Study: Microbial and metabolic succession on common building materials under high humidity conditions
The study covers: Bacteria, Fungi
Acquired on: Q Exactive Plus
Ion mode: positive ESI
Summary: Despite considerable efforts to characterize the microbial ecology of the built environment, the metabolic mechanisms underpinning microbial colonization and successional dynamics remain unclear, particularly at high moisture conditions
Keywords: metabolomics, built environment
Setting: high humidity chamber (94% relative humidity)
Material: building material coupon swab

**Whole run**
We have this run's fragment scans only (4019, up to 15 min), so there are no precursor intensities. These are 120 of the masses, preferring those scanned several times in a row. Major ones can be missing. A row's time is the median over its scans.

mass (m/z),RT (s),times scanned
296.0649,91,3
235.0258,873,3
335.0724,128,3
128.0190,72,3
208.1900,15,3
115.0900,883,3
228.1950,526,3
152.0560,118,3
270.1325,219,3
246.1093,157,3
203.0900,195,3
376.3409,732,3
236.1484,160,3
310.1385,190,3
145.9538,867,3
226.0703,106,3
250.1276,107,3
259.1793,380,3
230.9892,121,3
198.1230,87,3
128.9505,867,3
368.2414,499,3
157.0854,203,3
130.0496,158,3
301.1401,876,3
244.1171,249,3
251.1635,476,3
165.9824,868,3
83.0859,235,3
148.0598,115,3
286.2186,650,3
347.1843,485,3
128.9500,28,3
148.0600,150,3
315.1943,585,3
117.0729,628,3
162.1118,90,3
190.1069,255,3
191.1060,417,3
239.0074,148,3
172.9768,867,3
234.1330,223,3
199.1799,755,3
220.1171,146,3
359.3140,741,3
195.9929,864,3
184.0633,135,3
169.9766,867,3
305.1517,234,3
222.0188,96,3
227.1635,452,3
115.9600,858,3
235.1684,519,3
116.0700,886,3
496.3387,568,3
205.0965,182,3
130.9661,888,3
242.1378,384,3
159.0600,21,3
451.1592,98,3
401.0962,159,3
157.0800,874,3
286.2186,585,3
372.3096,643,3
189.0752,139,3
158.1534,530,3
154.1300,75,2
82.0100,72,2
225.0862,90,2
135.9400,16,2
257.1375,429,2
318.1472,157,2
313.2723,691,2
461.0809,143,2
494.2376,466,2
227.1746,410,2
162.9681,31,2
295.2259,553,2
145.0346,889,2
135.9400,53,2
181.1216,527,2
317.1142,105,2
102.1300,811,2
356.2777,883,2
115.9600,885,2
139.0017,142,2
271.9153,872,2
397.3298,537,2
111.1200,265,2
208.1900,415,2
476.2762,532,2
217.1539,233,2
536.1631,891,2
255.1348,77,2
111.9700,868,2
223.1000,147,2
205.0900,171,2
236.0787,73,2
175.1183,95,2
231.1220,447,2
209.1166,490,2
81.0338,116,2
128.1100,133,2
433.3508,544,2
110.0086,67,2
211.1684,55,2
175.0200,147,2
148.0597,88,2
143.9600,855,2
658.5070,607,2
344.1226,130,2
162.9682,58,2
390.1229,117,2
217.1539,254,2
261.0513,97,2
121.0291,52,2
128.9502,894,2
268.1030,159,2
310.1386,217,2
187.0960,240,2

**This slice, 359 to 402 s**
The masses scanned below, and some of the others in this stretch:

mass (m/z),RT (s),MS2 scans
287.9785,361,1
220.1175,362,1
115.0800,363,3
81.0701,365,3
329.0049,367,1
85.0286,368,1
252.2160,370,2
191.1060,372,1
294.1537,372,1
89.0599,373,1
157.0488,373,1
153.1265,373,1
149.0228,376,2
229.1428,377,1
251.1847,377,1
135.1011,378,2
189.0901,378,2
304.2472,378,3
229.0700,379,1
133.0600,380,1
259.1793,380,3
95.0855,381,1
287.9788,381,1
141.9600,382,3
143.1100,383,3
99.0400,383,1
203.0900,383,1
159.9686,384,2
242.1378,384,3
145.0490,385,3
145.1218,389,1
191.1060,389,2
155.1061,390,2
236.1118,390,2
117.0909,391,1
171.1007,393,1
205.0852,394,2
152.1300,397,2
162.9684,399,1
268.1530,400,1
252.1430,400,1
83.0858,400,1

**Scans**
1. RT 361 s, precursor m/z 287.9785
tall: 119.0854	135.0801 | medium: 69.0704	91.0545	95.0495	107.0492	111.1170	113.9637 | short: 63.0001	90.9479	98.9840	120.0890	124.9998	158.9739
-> By mass alone: 69.0704 C5H9+. Candidate ion formulas, none certain: C11H12BrClNO+ 0.22. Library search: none.

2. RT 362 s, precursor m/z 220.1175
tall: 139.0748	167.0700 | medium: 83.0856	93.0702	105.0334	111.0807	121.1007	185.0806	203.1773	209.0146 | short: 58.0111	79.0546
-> C9H18NO5+; most likely C9H14O5 as [M+NH4]+. No structure assigned. Estimated probability 0.96.
Assigned peaks: 185.0806 = C9H13O4+ loss of H2O + NH3; 167.0700 = C9H11O3+ loss of 2 H2O + NH3; 139.0748 = C8H11O2+; 111.0807 = C7H11O+; 105.0334 = C7H5O+; 93.0702 = C7H9+; 83.0856 = C6H11+; 79.0546 = C6H7+
Candidates for C9H14O5 [M+NH4]+, with the chance of each: 4-oxononanedioic acid, O=C(O)CCCCC(=O)CCC(=O)O: 0.05; 5-oxononanedioic acid, O=C(O)CCCC(=O)CCCC(=O)O: 0.05; none of these: 0.90

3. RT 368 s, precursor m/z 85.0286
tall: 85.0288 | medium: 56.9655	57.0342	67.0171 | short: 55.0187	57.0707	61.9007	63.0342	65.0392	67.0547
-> Neutral losses: H2O to 67.0171, CO to 57.0342, CH2O to 55.0187. By mass alone: 57.0342 C3H5O+. Formula: undetermined. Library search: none.

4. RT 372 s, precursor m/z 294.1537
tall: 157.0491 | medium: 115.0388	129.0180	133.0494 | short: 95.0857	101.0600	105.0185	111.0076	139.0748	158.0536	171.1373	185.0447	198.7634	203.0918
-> [M+NH4]+ of C12H20O7, probably Triethyl citrate, CCOC(=O)CC(O)(CC(=O)OCC)C(=O)OCC. Estimated probability 0.87. Likely class: Carboxylic acids and derivatives.
Assigned peaks: 157.0491 = C7H9O4+; 133.0494 = C5H9O4+; 129.0180 = C5H5O4+; 115.0388 = C5H7O3+
Candidates for C12H20O7 [M+NH4]+, with the chance of each: Triethyl citrate, CCOC(=O)CC(O)(CC(=O)OCC)C(=O)OCC: 0.87; none of these: 0.13

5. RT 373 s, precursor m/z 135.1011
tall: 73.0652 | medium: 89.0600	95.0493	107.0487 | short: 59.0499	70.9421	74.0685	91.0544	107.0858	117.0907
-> [M+H]+ of C6H14O3, probably 2-(2-Ethoxyethoxy)ethanol, CCOCCOCCO. Estimated probability 0.80. Likely class: Organooxygen compounds.
Assigned peaks: 89.0600 = C4H9O2+ loss of C2H6O; 73.0652 = C4H9O+ loss of C2H6O2
Candidates for C6H14O3 [M+H]+, with the chance of each: 2-(2-Ethoxyethoxy)ethanol, CCOCCOCCO: 0.80; none of these: 0.20

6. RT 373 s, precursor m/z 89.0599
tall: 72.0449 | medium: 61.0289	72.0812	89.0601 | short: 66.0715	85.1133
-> Ion formula probably C4H9O2+. This scan alone may not settle the call. Some main peaks are unassigned, so the spectrum may be mixed.

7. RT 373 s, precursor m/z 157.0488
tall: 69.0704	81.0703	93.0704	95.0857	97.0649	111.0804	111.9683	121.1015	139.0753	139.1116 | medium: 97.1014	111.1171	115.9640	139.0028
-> Ion formula probably C7H9O4+. May be an in-source fragment. Some main peaks are unassigned, so the spectrum may be mixed.

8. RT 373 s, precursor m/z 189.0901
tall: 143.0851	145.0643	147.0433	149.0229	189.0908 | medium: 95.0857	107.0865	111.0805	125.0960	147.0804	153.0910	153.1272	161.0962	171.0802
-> Composition C12H13O2+; not identified further. Estimated probability 0.99.
Assigned peaks: 189.0908 = precursor; 171.0802 = C12H11O+ loss of H2O; 161.0962 = C11H13O+ loss of CO; 147.0804 = C10H11O+ loss of C2H2O; 147.0433 = C9H7O2+ loss of C3H6; 145.0643 = C10H9O+ loss of C2H4O; 143.0851 = C11H11+ loss of CH2O2

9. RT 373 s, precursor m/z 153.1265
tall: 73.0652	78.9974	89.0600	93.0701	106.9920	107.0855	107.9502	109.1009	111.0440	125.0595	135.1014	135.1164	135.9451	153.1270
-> C10H17O+; most likely C10H16O as [M+H]+. No structure assigned.

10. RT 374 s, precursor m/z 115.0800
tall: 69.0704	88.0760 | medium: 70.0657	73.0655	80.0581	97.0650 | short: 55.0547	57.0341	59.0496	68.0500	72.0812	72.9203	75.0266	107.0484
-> Formula: undetermined. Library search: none.

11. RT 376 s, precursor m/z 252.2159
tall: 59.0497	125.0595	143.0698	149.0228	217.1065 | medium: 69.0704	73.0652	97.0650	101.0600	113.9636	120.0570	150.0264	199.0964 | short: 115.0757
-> Ion formula probably C12H30NO4+. This spectrum alone may not be enough to confirm it. Some main peaks are unassigned, so the spectrum may be mixed.

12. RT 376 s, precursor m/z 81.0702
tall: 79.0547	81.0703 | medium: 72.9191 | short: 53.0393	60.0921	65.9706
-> By mass alone: 79.0547 C6H7+, 53.0393 C4H5+. Candidate ion formulas, none certain: C6H9+ 0.44. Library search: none.

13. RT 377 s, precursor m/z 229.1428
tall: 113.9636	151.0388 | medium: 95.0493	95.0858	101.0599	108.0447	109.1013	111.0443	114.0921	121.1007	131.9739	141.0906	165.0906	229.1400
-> Ion formula probably C12H21O4+. This spectrum alone may not be enough to confirm it. Some main peaks are unassigned, so the spectrum may be mixed.

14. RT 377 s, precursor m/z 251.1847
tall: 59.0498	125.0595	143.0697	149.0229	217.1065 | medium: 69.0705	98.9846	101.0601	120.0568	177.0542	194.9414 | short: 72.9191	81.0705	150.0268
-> Ion formula probably C12H27O5+. This spectrum alone may not be enough to confirm it. Some main peaks are unassigned, so the spectrum may be mixed.

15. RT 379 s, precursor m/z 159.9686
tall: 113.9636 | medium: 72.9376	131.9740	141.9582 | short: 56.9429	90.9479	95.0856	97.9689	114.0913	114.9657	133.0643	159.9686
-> Reads as inorganic or metal-containing ion. Estimated probability 0.80.

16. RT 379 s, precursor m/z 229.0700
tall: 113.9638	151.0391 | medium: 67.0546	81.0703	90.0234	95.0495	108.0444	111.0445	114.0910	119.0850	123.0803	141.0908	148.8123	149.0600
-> Ion formula probably C10H13O6+. This spectrum alone may not be enough to confirm it. Estimated probability 0.84.
Assigned peaks: 151.0391 = C8H7O3+ loss of C2H6O3; 149.0600 = C9H9O2+ loss of CH4O4; 141.0908 = C8H13O2+ loss of C2O4; 123.0803 = C8H11O+; 111.0445 = C6H7O2+; 95.0495 = C6H7O+; 81.0703 = C6H9+; 67.0546 = C5H7+

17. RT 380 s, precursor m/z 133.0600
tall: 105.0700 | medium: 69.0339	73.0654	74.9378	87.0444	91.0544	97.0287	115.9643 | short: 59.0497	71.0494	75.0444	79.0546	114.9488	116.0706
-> By mass alone: 87.0444 C4H7O2+. Formula: undetermined. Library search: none.

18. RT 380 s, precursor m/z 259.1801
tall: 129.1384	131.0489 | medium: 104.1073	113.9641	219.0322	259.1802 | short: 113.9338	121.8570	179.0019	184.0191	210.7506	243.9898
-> C16H23N2O+; most likely C16H22N2O as [M+H]+. No structure assigned. Estimated probability 0.71. Likely class: Cinnamic acids and derivatives.
Assigned peaks: 259.1802 = precursor; 131.0489 = C9H7O+; 129.1384 = C7H17N2+; 104.1073 = C5H14NO+

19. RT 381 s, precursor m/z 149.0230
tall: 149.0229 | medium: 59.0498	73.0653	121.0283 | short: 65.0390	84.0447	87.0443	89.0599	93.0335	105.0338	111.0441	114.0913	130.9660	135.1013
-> Composition C8H5O3+; not identified further.

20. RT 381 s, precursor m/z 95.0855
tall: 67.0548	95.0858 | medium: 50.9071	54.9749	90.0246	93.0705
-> Ion formula probably C7H11+. Estimated probability 0.52.
Assigned peaks: 95.0858 = precursor; 67.0548 = C5H7+ loss of C2H4

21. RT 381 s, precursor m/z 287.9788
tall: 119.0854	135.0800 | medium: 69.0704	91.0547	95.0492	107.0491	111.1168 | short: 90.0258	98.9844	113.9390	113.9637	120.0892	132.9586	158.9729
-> By mass alone: 69.0704 C5H9+. Formula: undetermined. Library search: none.

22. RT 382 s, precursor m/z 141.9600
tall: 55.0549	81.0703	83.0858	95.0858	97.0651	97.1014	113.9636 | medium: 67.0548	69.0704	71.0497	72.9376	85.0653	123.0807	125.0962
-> Formula: undetermined. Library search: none.

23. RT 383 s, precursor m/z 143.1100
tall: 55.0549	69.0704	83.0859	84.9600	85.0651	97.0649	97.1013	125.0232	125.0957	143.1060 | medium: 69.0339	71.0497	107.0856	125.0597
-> Formula: undetermined. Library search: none.

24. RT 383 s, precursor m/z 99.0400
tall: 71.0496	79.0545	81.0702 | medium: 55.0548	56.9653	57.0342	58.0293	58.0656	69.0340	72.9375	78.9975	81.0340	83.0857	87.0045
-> Formula: undetermined. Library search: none.

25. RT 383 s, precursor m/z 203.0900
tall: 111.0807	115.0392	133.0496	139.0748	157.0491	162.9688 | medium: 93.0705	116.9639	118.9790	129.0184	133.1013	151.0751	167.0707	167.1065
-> Ion formula probably C9H15O5+. This spectrum alone may not be enough to confirm it. Estimated probability 0.77.
Assigned peaks: 167.0707 = C9H11O3+ loss of 2 H2O; 157.0491 = C7H9O4+ loss of C2H6O; 139.0748 = C8H11O2+ loss of CH2O2 + H2O; 133.0496 = C5H9O4+ loss of C4H6O; 129.0184 = C5H5O4+ loss of C4H10O; 115.0392 = C5H7O3+ loss of C4H8O2; 111.0807 = C7H11O+ loss of C2H4O4; 93.0705 = C7H9+

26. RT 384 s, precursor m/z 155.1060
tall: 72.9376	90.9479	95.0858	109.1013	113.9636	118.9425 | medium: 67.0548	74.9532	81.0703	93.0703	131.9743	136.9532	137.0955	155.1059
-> C9H15O2+; most likely C9H14O2 as [M+H]+. No structure assigned. Some main peaks are unassigned, so the spectrum may be mixed.

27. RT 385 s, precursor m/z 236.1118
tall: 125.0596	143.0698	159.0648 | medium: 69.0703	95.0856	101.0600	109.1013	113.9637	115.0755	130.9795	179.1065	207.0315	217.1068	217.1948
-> C9H18NO6+; most likely C9H14O6 as [M+NH4]+. No structure assigned. Estimated probability 0.81.
Assigned peaks: 159.0648 = C7H11O4+ loss of C2H7NO2; 143.0698 = C7H11O3+ loss of C2H7NO3; 125.0596 = C7H9O2+; 115.0755 = C6H11O2+; 109.1013 = C8H13+; 101.0600 = C5H9O2+; 95.0856 = C7H11+; 69.0703 = C5H9+

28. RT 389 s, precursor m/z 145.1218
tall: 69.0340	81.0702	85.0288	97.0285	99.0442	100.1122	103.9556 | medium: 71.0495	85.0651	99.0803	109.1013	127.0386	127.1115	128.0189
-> C8H17O2+; most likely C8H16O2 as [M+H]+. No structure assigned. Some main peaks are unassigned, so the spectrum may be mixed.

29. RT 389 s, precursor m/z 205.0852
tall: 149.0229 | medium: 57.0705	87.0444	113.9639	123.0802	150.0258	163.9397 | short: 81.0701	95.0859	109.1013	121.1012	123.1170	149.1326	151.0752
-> Tentatively Monobutyl phthalate, CCCCOC(=O)c1ccccc1C(=O)O (C12H14O4, [M+H-H2O]+). Estimated probability 0.64.
Assigned peaks: 149.0229 = C8H5O3+ loss of C4H8; 123.0802 = C8H11O+ loss of C4H2O2; 87.0444 = C4H7O2+; 57.0705 = C4H9+
Candidates for C12H14O4 [M+H-H2O]+, with the chance of each: Monobutyl phthalate, CCCCOC(=O)c1ccccc1C(=O)O: 0.64; none of these: 0.36

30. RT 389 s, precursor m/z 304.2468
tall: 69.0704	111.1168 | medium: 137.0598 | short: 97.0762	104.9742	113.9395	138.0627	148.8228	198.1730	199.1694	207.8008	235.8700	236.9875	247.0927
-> [M+NH4]+ of C16H30O4, probably 2,2,4-Trimethyl-1,3-pentadienol diisobutyrate, CC(C)C(=O)OCC(C)(C)C(OC(=O)C(C)C)C(C)C. Estimated probability 0.74. Likely class: Carboxylic acids and derivatives.
Assigned peaks: 137.0598 = C8H9O2+; 111.1168 = C8H15+; 69.0704 = C5H9+
Candidates for C16H30O4 [M+NH4]+, with the chance of each: 2,2,4-Trimethyl-1,3-pentadienol diisobutyrate, CC(C)C(=O)OCC(C)(C)C(OC(=O)C(C)C)C(C)C: 0.74; none of these: 0.26

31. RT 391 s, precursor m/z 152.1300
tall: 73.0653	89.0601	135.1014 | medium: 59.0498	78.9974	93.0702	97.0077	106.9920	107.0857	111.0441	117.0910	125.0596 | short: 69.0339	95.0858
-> By mass alone: 107.0857 C8H11+, 93.0702 C7H9+. Formula: undetermined. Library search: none.

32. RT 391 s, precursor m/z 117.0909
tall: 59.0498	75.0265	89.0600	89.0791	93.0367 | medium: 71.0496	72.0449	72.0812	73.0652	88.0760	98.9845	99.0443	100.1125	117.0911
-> C6H13O2+; most likely C6H12O2 as [M+H]+. No structure assigned. Some main peaks are unassigned, so the spectrum may be mixed.

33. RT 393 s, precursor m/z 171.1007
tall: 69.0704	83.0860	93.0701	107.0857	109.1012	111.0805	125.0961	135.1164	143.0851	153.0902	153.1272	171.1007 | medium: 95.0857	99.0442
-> C9H15O3+; most likely C9H14O3 as [M+H]+. No structure assigned. Estimated probability 0.95.
Assigned peaks: 171.1007 = precursor; 153.0902 = C9H13O2+ loss of H2O; 125.0961 = C8H13O+ loss of CH2O2; 111.0805 = C7H11O+ loss of C2H4O2; 109.1012 = C8H13+ loss of CH2O3; 107.0857 = C8H11+ loss of CH2O2 + H2O; 99.0442 = C5H7O2+ loss of C4H8O; 95.0857 = C7H11+ loss of C2H4O3; 93.0701 = C7H9+ loss of C2H6O3; 83.0860 = C6H11+ loss of C3H4O3; 69.0704 = C5H9+
Candidates for C9H14O3 [M+H]+, with the chance of each: 4-hydroxybut-2-enyl 2-methylbut-2-enoate, CC=C(C)C(=O)OCC=CCO: 0.19; Myrotheciumone A, CC1C2CC(=O)OC2CC1(C)O: 0.05; none of these: 0.76

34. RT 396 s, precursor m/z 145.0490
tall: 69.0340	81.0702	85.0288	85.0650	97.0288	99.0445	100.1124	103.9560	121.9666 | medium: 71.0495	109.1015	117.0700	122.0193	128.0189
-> Composition C6H9O4+; not identified further.

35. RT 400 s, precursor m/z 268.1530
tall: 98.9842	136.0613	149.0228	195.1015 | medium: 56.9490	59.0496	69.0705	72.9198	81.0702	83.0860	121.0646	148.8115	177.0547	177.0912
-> Ion formula probably C14H22NO4+. This scan alone may not settle the call.

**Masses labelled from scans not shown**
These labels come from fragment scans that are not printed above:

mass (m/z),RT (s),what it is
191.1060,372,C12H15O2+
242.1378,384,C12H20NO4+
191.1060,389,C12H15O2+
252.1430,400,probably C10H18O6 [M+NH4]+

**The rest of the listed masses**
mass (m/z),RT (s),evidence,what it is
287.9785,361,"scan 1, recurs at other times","unknown (perhaps background, or a peak's tail)"
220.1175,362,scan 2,probably C9H14O5 [M+NH4]+
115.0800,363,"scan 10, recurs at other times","unknown (perhaps background, or a peak's tail)"
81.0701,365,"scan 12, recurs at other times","unknown (perhaps background, or a peak's tail)"
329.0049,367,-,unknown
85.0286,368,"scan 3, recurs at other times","unknown (perhaps background, or a peak's tail)"
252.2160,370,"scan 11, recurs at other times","tentatively C12H30NO4+ (the spectrum may be mixed) (perhaps background, or a peak's tail)"
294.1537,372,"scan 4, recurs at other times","likely Triethyl citrate, C12H20O7 [M+NH4]+, usually a lab contaminant (perhaps background, or a peak's tail)"
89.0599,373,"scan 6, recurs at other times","tentatively C4H9O2+ (the spectrum may be mixed) (perhaps background, or a peak's tail)"
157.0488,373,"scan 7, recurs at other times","tentatively C7H9O4+ (the spectrum may be mixed) (perhaps background, or a peak's tail)"
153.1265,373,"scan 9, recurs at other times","probably C10H16O [M+H]+ (perhaps background, or a peak's tail)"
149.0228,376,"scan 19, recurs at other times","probably C8H5O3+ (perhaps background, or a peak's tail)"
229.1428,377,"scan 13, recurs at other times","tentatively C12H21O4+ (the spectrum may be mixed) (perhaps background, or a peak's tail)"
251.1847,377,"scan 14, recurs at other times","tentatively C12H27O5+ (the spectrum may be mixed) (perhaps background, or a peak's tail)"
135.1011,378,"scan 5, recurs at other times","likely 2-(2-Ethoxyethoxy)ethanol, C6H14O3 [M+H]+, usually a lab contaminant (perhaps background, or a peak's tail)"
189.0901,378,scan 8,C12H13O2+
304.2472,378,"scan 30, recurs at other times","likely 2,2,4-Trimethyl-1,3-pentadienol diisobutyrate, C16H30O4 [M+NH4]+, usually a lab contaminant (perhaps background, or a peak's tail)"
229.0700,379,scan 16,tentatively C10H13O6+
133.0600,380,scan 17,unknown
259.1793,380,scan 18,probably C16H22N2O [M+H]+
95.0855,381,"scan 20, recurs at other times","tentatively C7H11+ (perhaps background, or a peak's tail)"
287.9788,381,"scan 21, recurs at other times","unknown (perhaps background, or a peak's tail)"
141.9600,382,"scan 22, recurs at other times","unknown (perhaps background, or a peak's tail)"
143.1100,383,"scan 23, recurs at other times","unknown (perhaps background, or a peak's tail)"
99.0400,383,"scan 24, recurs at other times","unknown (perhaps background, or a peak's tail)"
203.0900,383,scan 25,tentatively C9H15O5+
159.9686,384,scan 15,probably an inorganic or metal-containing ion
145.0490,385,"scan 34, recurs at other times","probably C6H9O4+ (perhaps background, or a peak's tail)"
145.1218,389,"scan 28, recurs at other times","probably C8H16O2 [M+H]+ (the spectrum may be mixed) (perhaps background, or a peak's tail)"
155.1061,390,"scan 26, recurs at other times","probably C9H14O2 [M+H]+ (the spectrum may be mixed) (perhaps background, or a peak's tail)"
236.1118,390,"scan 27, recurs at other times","probably C9H14O6 [M+NH4]+ (perhaps background, or a peak's tail)"
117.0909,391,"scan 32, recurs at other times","probably C6H12O2 [M+H]+ (the spectrum may be mixed) (perhaps background, or a peak's tail)"
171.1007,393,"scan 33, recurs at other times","probably C9H14O3 [M+H]+ (perhaps background, or a peak's tail)"
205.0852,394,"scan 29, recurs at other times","tentatively Monobutyl phthalate, C12H14O4 [M+H-H2O]+, usually a lab contaminant (perhaps background, or a peak's tail)"
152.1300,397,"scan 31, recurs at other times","unknown (perhaps background, or a peak's tail)"
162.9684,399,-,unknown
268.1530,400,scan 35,tentatively C14H22NO4+
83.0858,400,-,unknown